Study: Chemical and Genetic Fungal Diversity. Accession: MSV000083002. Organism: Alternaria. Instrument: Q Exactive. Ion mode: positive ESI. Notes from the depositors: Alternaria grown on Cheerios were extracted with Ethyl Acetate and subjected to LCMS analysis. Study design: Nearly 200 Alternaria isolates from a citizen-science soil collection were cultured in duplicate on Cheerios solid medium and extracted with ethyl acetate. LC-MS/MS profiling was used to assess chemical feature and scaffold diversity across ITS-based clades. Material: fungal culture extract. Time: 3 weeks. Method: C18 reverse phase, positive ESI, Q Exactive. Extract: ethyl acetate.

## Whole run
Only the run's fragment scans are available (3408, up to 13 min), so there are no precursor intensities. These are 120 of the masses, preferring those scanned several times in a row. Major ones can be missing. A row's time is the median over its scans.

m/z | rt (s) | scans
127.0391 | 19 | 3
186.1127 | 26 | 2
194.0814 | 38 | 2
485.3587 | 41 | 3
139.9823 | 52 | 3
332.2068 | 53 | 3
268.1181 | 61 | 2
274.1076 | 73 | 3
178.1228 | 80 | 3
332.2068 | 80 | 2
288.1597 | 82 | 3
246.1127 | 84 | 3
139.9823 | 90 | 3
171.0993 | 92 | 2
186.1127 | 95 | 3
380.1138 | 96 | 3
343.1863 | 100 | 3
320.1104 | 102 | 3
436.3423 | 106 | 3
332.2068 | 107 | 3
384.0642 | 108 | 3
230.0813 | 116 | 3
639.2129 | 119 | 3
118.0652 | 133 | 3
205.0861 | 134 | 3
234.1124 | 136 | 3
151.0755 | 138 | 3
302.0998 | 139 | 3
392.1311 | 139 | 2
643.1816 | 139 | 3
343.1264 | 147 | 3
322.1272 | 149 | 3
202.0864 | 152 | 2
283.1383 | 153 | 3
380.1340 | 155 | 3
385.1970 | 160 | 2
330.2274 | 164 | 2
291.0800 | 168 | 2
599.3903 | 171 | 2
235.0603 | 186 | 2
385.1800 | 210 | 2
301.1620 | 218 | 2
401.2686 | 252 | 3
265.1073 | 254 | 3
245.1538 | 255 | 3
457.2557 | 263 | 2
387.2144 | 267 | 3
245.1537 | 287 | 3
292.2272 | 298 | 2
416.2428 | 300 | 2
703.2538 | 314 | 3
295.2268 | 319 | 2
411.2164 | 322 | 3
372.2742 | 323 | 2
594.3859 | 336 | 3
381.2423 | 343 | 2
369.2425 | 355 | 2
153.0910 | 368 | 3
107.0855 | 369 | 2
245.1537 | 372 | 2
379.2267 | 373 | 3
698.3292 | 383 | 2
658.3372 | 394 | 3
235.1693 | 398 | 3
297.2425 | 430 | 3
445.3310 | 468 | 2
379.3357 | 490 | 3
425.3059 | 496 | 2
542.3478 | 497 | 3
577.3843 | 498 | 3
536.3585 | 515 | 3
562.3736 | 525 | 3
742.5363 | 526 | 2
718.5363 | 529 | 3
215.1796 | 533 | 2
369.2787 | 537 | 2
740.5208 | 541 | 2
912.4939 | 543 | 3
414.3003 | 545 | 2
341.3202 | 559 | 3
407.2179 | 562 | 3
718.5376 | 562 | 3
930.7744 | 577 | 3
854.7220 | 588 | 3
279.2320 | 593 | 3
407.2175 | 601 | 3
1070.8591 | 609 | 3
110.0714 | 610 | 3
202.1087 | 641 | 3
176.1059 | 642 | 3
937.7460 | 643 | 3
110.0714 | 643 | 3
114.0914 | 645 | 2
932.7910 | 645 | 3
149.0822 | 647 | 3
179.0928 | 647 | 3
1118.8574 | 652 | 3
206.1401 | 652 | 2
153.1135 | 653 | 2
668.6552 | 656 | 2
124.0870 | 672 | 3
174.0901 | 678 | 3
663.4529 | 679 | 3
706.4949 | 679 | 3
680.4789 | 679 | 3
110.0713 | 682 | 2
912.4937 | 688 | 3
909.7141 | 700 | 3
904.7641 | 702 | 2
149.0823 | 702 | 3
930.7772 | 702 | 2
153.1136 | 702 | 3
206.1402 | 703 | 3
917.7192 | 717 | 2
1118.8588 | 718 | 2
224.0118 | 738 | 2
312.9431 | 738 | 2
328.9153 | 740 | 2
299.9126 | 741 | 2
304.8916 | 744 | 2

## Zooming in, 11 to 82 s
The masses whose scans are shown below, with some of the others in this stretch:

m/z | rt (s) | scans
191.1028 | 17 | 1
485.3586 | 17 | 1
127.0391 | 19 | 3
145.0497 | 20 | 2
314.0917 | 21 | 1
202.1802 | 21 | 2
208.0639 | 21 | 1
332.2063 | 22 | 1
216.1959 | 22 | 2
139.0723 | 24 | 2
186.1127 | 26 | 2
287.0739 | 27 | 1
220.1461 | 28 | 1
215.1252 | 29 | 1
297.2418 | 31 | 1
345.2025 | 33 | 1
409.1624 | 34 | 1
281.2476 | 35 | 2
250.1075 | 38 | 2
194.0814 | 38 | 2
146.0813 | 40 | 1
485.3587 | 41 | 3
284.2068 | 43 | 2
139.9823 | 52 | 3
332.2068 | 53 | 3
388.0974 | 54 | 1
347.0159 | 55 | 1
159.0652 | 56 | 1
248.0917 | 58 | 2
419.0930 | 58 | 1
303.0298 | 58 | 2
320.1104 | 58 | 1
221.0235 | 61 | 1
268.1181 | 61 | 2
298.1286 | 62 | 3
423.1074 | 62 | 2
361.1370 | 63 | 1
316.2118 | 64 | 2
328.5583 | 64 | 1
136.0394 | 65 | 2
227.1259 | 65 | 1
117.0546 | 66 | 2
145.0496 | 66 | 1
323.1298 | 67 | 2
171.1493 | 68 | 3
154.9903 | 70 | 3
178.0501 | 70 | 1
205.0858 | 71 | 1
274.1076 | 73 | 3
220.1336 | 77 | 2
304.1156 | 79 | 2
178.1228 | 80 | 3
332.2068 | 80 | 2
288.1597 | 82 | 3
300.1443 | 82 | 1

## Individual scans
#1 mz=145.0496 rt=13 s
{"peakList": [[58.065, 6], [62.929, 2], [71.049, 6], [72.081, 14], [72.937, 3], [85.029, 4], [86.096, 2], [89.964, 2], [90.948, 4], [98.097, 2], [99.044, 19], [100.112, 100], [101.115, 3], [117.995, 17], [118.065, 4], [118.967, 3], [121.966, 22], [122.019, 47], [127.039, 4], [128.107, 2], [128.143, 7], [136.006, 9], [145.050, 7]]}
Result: The ion is C6H9O4+. Some main peaks are unassigned, so the spectrum may be mixed.

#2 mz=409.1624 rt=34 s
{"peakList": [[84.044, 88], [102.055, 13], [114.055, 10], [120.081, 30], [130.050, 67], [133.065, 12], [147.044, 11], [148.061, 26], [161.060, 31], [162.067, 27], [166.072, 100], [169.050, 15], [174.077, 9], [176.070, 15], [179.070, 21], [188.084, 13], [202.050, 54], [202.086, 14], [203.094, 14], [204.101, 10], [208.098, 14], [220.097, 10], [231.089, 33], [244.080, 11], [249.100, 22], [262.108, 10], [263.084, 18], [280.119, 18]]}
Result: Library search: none. Tentative formulas, best first: C20H21N6O4+ 0.12. By mass alone: 169.050 C8H9O4+, 166.072 C6H8N5O+, 148.061 C5H10NO4+, 130.050 C5H8NO3+, 120.081 C8H10N+, 114.055 C5H8NO2+, 102.055 C4H8NO2+, 84.044 C4H6NO+. Often a marker: 120.081 (phenylalanine immonium), 84.044 (glutamate or glutamine fragment); isomers are possible.

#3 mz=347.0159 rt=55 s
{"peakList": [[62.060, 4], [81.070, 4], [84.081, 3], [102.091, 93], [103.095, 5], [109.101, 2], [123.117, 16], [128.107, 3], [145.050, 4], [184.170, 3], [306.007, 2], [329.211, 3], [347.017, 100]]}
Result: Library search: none. No confident formula. By mass alone: 123.117 C9H15+, 102.091 C5H12NO+.

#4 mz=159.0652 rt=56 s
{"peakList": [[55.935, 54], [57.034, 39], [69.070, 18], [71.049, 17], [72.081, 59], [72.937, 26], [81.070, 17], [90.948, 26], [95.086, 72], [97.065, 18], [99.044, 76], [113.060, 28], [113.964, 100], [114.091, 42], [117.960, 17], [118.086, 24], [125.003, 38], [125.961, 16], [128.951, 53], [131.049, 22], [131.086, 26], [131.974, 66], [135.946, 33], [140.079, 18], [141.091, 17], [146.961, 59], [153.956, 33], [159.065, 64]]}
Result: C7H11O4+; most likely C7H10O4 as [M+H]+. No structure assigned. Some main peaks are unassigned, so the spectrum may be mixed.

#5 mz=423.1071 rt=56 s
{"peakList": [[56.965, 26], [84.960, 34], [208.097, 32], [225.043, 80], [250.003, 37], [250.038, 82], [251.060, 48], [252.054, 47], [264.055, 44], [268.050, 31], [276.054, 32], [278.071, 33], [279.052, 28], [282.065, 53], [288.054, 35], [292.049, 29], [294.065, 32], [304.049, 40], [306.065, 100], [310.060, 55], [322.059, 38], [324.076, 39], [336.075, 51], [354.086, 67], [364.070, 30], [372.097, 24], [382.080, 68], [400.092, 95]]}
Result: Reads as metal adduct ion. Confidence 0.58.

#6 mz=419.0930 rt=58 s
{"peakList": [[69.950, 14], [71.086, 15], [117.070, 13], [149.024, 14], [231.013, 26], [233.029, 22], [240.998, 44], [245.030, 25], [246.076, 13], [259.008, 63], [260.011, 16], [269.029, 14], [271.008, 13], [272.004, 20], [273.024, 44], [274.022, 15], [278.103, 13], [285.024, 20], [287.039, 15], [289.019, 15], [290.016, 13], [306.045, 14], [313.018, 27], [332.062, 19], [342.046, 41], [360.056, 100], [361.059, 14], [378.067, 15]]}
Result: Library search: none. Tentative formulas, best first: C15H19N2O12+ 0.87. Top candidate: [M+H]+ of C15H18N2O12. Assuming C15H19N2O12+: assigned product ions: 378.067 C13H16NO12+, 360.056 C13H14NO11+, 342.046 C13H12NO10+, 332.062 C12H14NO10+, 313.018 C12H9O10+, 306.045 C10H12NO10+, 289.019 C10H9O10+, 287.039 C11H11O9+, 285.024 C11H9O9+, 278.103 C14H16NO5+, 273.024 C10H9O9+, 272.004 C9H6NO9+, 271.008 C10H7O9+, 269.029 C11H9O8+, 259.008 C9H7O9+, 246.076 C13H12NO4+, 245.030 C9H9O8+, 240.998 C9H5O8+, 233.029 C8H9O8+, 231.013 C8H7O8+, 149.024 C8H5O3+, 117.070 C9H9+, 71.086 C5H11+.

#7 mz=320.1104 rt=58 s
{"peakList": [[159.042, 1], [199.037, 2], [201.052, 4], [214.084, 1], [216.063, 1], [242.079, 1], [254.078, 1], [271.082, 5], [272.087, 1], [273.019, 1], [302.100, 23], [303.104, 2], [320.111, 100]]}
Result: C14H19NNaO6+; most likely C14H19NO6 as [M+Na]+. No structure assigned. Confidence 0.89.
Assigned peaks:
159.042 C8H8NaO2+ (loss of C6H11NO4)
199.037 C10H8NaO3+ (loss of C4H11NO3)
201.052 C10H10NaO3+ (loss of C4H9NO3)
216.063 C10H11NNaO3+ (loss of C4H8O3)
302.100 C14H17NNaO5+ (loss of H2O)
320.111 C14H19NNaO6+ precursor
Candidates for C14H19NO6 [M+Na]+, with the chance of each:
CC=CC1C=CC(=O)C(O)C12C(=O)N(OC)C(C)(O)C2O (0.19)
other (0.81)

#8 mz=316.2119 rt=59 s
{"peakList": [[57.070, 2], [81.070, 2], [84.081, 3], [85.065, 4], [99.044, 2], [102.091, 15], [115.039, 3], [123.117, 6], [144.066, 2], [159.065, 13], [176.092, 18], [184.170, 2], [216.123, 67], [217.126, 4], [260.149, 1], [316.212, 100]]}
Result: [M+H]+ of C16H29NO5; best candidate, uncertain: COC(=O)CCC(=O)OCCN1C(C)(C)CC(O)CC1(C)C. Confidence 0.66.
Assigned peaks:
85.065 C5H9O+
102.091 C5H12NO+
115.039 C5H7O3+
123.117 C9H15+ (loss of C7H15NO5)
159.065 C7H11O4+ (loss of C9H19NO)
176.092 C7H14NO4+ (loss of C9H16O)
216.123 C10H18NO4+ (loss of C6H12O)
316.212 C16H30NO5+ precursor
Candidates for C16H29NO5 [M+H]+, with the chance of each:
COC(=O)CCC(=O)OCCN1C(C)(C)CC(O)CC1(C)C (0.66)
C=C(CC(=O)OC)OOCCN1C(C)(C)CC(O)CC1(C)C (0.06)
COC(=O)CCC(=O)OCCN1C(C)(C)CCC(O)C1(C)C (0.03)
other (0.25)

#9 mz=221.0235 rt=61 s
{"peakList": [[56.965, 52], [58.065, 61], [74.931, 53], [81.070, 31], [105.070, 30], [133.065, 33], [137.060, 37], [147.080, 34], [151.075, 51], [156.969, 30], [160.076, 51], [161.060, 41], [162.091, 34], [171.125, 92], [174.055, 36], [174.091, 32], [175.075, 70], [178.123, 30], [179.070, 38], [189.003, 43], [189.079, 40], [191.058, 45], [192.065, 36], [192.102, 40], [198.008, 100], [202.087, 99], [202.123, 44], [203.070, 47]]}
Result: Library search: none. No confident formula. By mass alone: 58.065 C3H8N+.

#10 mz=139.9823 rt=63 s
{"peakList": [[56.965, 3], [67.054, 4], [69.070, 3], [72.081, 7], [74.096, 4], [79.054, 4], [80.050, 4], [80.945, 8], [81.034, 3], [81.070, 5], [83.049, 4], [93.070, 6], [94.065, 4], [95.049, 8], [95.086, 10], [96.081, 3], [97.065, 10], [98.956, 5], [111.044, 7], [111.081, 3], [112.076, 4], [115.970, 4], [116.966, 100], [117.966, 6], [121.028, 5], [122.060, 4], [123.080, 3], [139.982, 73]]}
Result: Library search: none. No confident formula.

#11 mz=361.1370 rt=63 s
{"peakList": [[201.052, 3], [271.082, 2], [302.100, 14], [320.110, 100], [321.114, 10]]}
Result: Ion formula probably C16H22N2NaO6+. This ion alone may not settle the call. Confidence 0.65.
Assigned peaks:
302.100 C14H17NNaO5+ (loss of C2H5NO)
320.110 C14H19NNaO6+ (loss of C2H3N)

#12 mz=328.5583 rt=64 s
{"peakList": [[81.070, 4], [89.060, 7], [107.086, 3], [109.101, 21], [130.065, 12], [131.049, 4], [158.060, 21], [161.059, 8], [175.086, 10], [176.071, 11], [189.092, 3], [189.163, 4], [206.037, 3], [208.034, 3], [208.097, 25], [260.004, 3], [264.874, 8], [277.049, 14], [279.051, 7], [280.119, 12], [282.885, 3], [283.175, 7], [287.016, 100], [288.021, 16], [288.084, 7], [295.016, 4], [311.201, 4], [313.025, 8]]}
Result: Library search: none. No confident formula. By mass alone: 109.101 C8H13+, 89.060 C4H9O2+.

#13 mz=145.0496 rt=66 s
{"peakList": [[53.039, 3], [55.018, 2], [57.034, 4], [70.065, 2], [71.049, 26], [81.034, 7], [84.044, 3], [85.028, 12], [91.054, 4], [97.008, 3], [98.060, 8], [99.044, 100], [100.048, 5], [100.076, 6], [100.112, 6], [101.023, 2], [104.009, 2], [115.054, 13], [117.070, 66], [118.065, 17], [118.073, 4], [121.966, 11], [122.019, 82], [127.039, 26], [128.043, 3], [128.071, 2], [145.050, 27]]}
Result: The ion is C6H9O4+.

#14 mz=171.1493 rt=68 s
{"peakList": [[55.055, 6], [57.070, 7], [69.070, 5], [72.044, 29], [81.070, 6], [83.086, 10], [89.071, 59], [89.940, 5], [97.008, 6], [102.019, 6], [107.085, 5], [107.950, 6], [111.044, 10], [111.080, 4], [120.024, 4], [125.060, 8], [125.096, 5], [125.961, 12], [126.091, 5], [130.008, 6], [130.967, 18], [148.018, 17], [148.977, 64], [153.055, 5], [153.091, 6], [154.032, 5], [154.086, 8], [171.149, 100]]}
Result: Ion formula probably C9H19N2O+.

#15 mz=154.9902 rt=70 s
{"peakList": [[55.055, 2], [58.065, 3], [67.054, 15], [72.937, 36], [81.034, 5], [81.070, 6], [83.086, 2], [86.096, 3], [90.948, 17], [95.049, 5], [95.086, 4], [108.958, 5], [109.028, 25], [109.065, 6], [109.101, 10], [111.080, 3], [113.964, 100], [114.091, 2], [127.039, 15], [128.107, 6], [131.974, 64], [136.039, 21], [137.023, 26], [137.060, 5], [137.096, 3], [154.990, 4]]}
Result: Likely iron adduct ion: FeC4H7N2O+. Confidence 0.93.

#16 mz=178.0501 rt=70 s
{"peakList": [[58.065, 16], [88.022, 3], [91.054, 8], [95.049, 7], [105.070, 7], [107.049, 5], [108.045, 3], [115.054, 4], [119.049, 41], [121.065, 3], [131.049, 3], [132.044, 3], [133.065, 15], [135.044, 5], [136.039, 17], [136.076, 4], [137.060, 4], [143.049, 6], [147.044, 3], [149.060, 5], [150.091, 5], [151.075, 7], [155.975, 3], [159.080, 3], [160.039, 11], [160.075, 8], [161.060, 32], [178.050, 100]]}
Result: The ion is C9H8NO3+. A better scan would help confirm this.

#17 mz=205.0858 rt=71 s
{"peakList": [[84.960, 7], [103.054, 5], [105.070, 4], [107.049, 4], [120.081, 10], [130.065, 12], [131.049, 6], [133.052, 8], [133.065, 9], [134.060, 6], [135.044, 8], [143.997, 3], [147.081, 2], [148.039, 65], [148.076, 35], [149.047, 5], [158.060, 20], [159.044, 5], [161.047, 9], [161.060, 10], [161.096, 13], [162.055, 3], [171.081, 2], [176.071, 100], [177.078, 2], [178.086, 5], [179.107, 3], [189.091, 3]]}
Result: The ion is C12H13O3+. A better scan would help confirm this. Some main peaks are unassigned, so the spectrum may be mixed.

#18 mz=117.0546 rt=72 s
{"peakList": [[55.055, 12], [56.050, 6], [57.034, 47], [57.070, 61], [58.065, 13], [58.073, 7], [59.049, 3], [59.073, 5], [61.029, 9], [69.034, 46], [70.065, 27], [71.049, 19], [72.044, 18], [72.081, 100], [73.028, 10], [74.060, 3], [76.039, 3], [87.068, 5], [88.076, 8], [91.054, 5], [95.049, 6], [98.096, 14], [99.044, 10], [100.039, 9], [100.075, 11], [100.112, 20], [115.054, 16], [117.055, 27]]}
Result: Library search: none. No confident formula. Precursor loses H2O to 99.044, CH2O2 to 71.049, C2H4O2 to 57.034. By mass alone: 99.044 C5H7O2+, 73.028 C3H5O2+, 72.044 C3H6NO+, 71.049 C4H7O+, 69.034 C4H5O+, 61.029 C2H5O2+, 57.070 C4H9+, 57.034 C3H5O+, 56.050 C3H6N+, 55.055 C4H7+.

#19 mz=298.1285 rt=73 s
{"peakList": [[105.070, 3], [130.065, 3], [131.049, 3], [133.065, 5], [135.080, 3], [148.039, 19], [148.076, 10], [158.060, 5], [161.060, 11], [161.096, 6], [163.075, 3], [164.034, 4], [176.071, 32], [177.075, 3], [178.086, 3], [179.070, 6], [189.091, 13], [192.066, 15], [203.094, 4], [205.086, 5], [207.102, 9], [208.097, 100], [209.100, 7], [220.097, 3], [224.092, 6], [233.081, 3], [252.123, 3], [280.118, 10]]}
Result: [M+H]+ of C14H19NO6; best candidate, uncertain: Triticone E, CCC=C1C=CC(=O)C(O)C12C(=O)N(OC)C(C)(O)C2O. Confidence 0.53.
Assigned peaks:
133.065 C9H9O+ (loss of C5H11NO5)
148.039 C8H6NO2+ (loss of C6H14O4)
148.076 C9H10NO+ (loss of C5H10O5)
158.060 C10H8NO+
161.060 C10H9O2+ (loss of C4H11NO4)
161.096 C11H13O+ (loss of C3H7NO5)
176.071 C10H10NO2+ (loss of C4H10O4)
179.070 C10H11O3+ (loss of C4H9NO3)
189.091 C12H13O2+ (loss of C2H7NO4)
192.066 C10H10NO3+ (loss of C4H10O3)
205.086 C12H13O3+ (loss of C2H7NO3)
207.102 C12H15O3+ (loss of C2H5NO3)
208.097 C11H14NO3+ (loss of C3H6O3)
224.092 C11H14NO4+ (loss of C3H6O2)
280.118 C14H18NO5+ (loss of H2O)
Candidates for C14H19NO6 [M+H]+, with the chance of each:
Triticone E, CCC=C1C=CC(=O)C(O)C12C(=O)N(OC)C(C)(O)C2O (0.53)
other (0.47)

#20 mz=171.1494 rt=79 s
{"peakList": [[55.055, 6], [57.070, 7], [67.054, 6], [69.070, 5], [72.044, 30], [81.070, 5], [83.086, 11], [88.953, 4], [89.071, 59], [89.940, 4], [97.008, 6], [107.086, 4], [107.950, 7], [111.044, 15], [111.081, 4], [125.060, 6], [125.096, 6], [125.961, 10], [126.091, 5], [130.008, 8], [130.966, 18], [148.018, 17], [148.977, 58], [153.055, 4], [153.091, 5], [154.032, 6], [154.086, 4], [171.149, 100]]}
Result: [M+H]+ of C9H18N2O; best candidate, uncertain: 3-Cyclohexyl-1,1-dimethylurea, CN(C)C(=O)NC1CCCCC1.

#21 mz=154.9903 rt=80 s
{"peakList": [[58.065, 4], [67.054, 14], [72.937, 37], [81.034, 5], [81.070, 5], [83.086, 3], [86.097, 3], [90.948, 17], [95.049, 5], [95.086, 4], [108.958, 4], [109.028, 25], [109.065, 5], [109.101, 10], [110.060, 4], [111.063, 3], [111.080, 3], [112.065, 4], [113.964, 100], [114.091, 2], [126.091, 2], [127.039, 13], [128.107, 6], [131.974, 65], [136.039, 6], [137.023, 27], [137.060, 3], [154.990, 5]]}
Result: Likely iron adduct ion: FeC4H7N2O+. Confidence 0.93.

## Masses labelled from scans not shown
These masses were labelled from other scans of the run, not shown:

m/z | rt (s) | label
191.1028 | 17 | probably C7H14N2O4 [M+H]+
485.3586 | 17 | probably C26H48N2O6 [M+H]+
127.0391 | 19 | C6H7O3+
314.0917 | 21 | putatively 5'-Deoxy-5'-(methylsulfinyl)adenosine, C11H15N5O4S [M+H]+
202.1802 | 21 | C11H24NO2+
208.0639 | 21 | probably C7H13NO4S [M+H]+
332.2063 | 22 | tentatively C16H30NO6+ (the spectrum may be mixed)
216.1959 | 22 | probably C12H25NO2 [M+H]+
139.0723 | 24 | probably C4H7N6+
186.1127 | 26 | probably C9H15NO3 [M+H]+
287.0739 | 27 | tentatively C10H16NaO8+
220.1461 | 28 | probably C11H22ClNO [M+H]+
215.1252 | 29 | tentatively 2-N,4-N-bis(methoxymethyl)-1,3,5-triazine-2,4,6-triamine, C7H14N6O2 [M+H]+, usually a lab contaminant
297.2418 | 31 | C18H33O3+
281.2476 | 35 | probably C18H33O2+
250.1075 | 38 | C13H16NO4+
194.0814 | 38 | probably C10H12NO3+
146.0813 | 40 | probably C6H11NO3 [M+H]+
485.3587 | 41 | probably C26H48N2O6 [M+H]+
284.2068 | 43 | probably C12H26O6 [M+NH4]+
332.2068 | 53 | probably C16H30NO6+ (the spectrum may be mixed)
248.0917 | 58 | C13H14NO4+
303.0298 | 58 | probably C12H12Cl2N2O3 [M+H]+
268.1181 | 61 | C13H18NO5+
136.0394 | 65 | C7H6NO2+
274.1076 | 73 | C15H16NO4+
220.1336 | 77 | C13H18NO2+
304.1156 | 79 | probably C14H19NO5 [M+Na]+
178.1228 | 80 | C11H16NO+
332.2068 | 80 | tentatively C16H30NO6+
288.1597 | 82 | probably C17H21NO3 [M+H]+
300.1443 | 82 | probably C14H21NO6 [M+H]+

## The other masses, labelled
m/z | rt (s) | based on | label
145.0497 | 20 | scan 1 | probably C6H9O4+ (the spectrum may be mixed)
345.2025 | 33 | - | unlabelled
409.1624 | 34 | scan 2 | unlabelled
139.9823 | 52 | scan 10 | unlabelled
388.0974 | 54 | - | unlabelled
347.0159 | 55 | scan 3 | unlabelled
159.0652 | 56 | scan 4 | probably C7H10O4 [M+H]+ (the spectrum may be mixed)
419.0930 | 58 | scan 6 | unlabelled
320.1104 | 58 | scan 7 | probably C14H19NO6 [M+Na]+
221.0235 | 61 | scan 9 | unlabelled
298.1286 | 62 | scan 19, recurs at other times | tentatively Triticone E, C14H19NO6 [M+H]+ (perhaps background, or a peak's tail)
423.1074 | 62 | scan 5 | probably a metal adduct ion
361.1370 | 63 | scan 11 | tentatively C16H22N2NaO6+
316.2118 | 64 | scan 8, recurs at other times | tentatively COC(=O)CCC(=O)OCCN1C(C)(C)CC(O)CC1(C)C, C16H29NO5 [M+H]+, usually a lab contaminant (perhaps background, or a peak's tail)
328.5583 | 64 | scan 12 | unlabelled
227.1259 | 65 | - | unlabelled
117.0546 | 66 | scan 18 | unlabelled
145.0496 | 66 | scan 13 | probably C6H9O4+
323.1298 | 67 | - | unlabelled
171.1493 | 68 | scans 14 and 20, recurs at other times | tentatively 3-Cyclohexyl-1,1-dimethylurea, C9H18N2O [M+H]+ (perhaps background, or a peak's tail)
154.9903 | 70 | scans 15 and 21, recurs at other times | probably an iron adduct ion (perhaps background, or a peak's tail)
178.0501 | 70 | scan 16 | probably C9H8NO3+
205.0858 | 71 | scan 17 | probably C12H13O3+ (the spectrum may be mixed)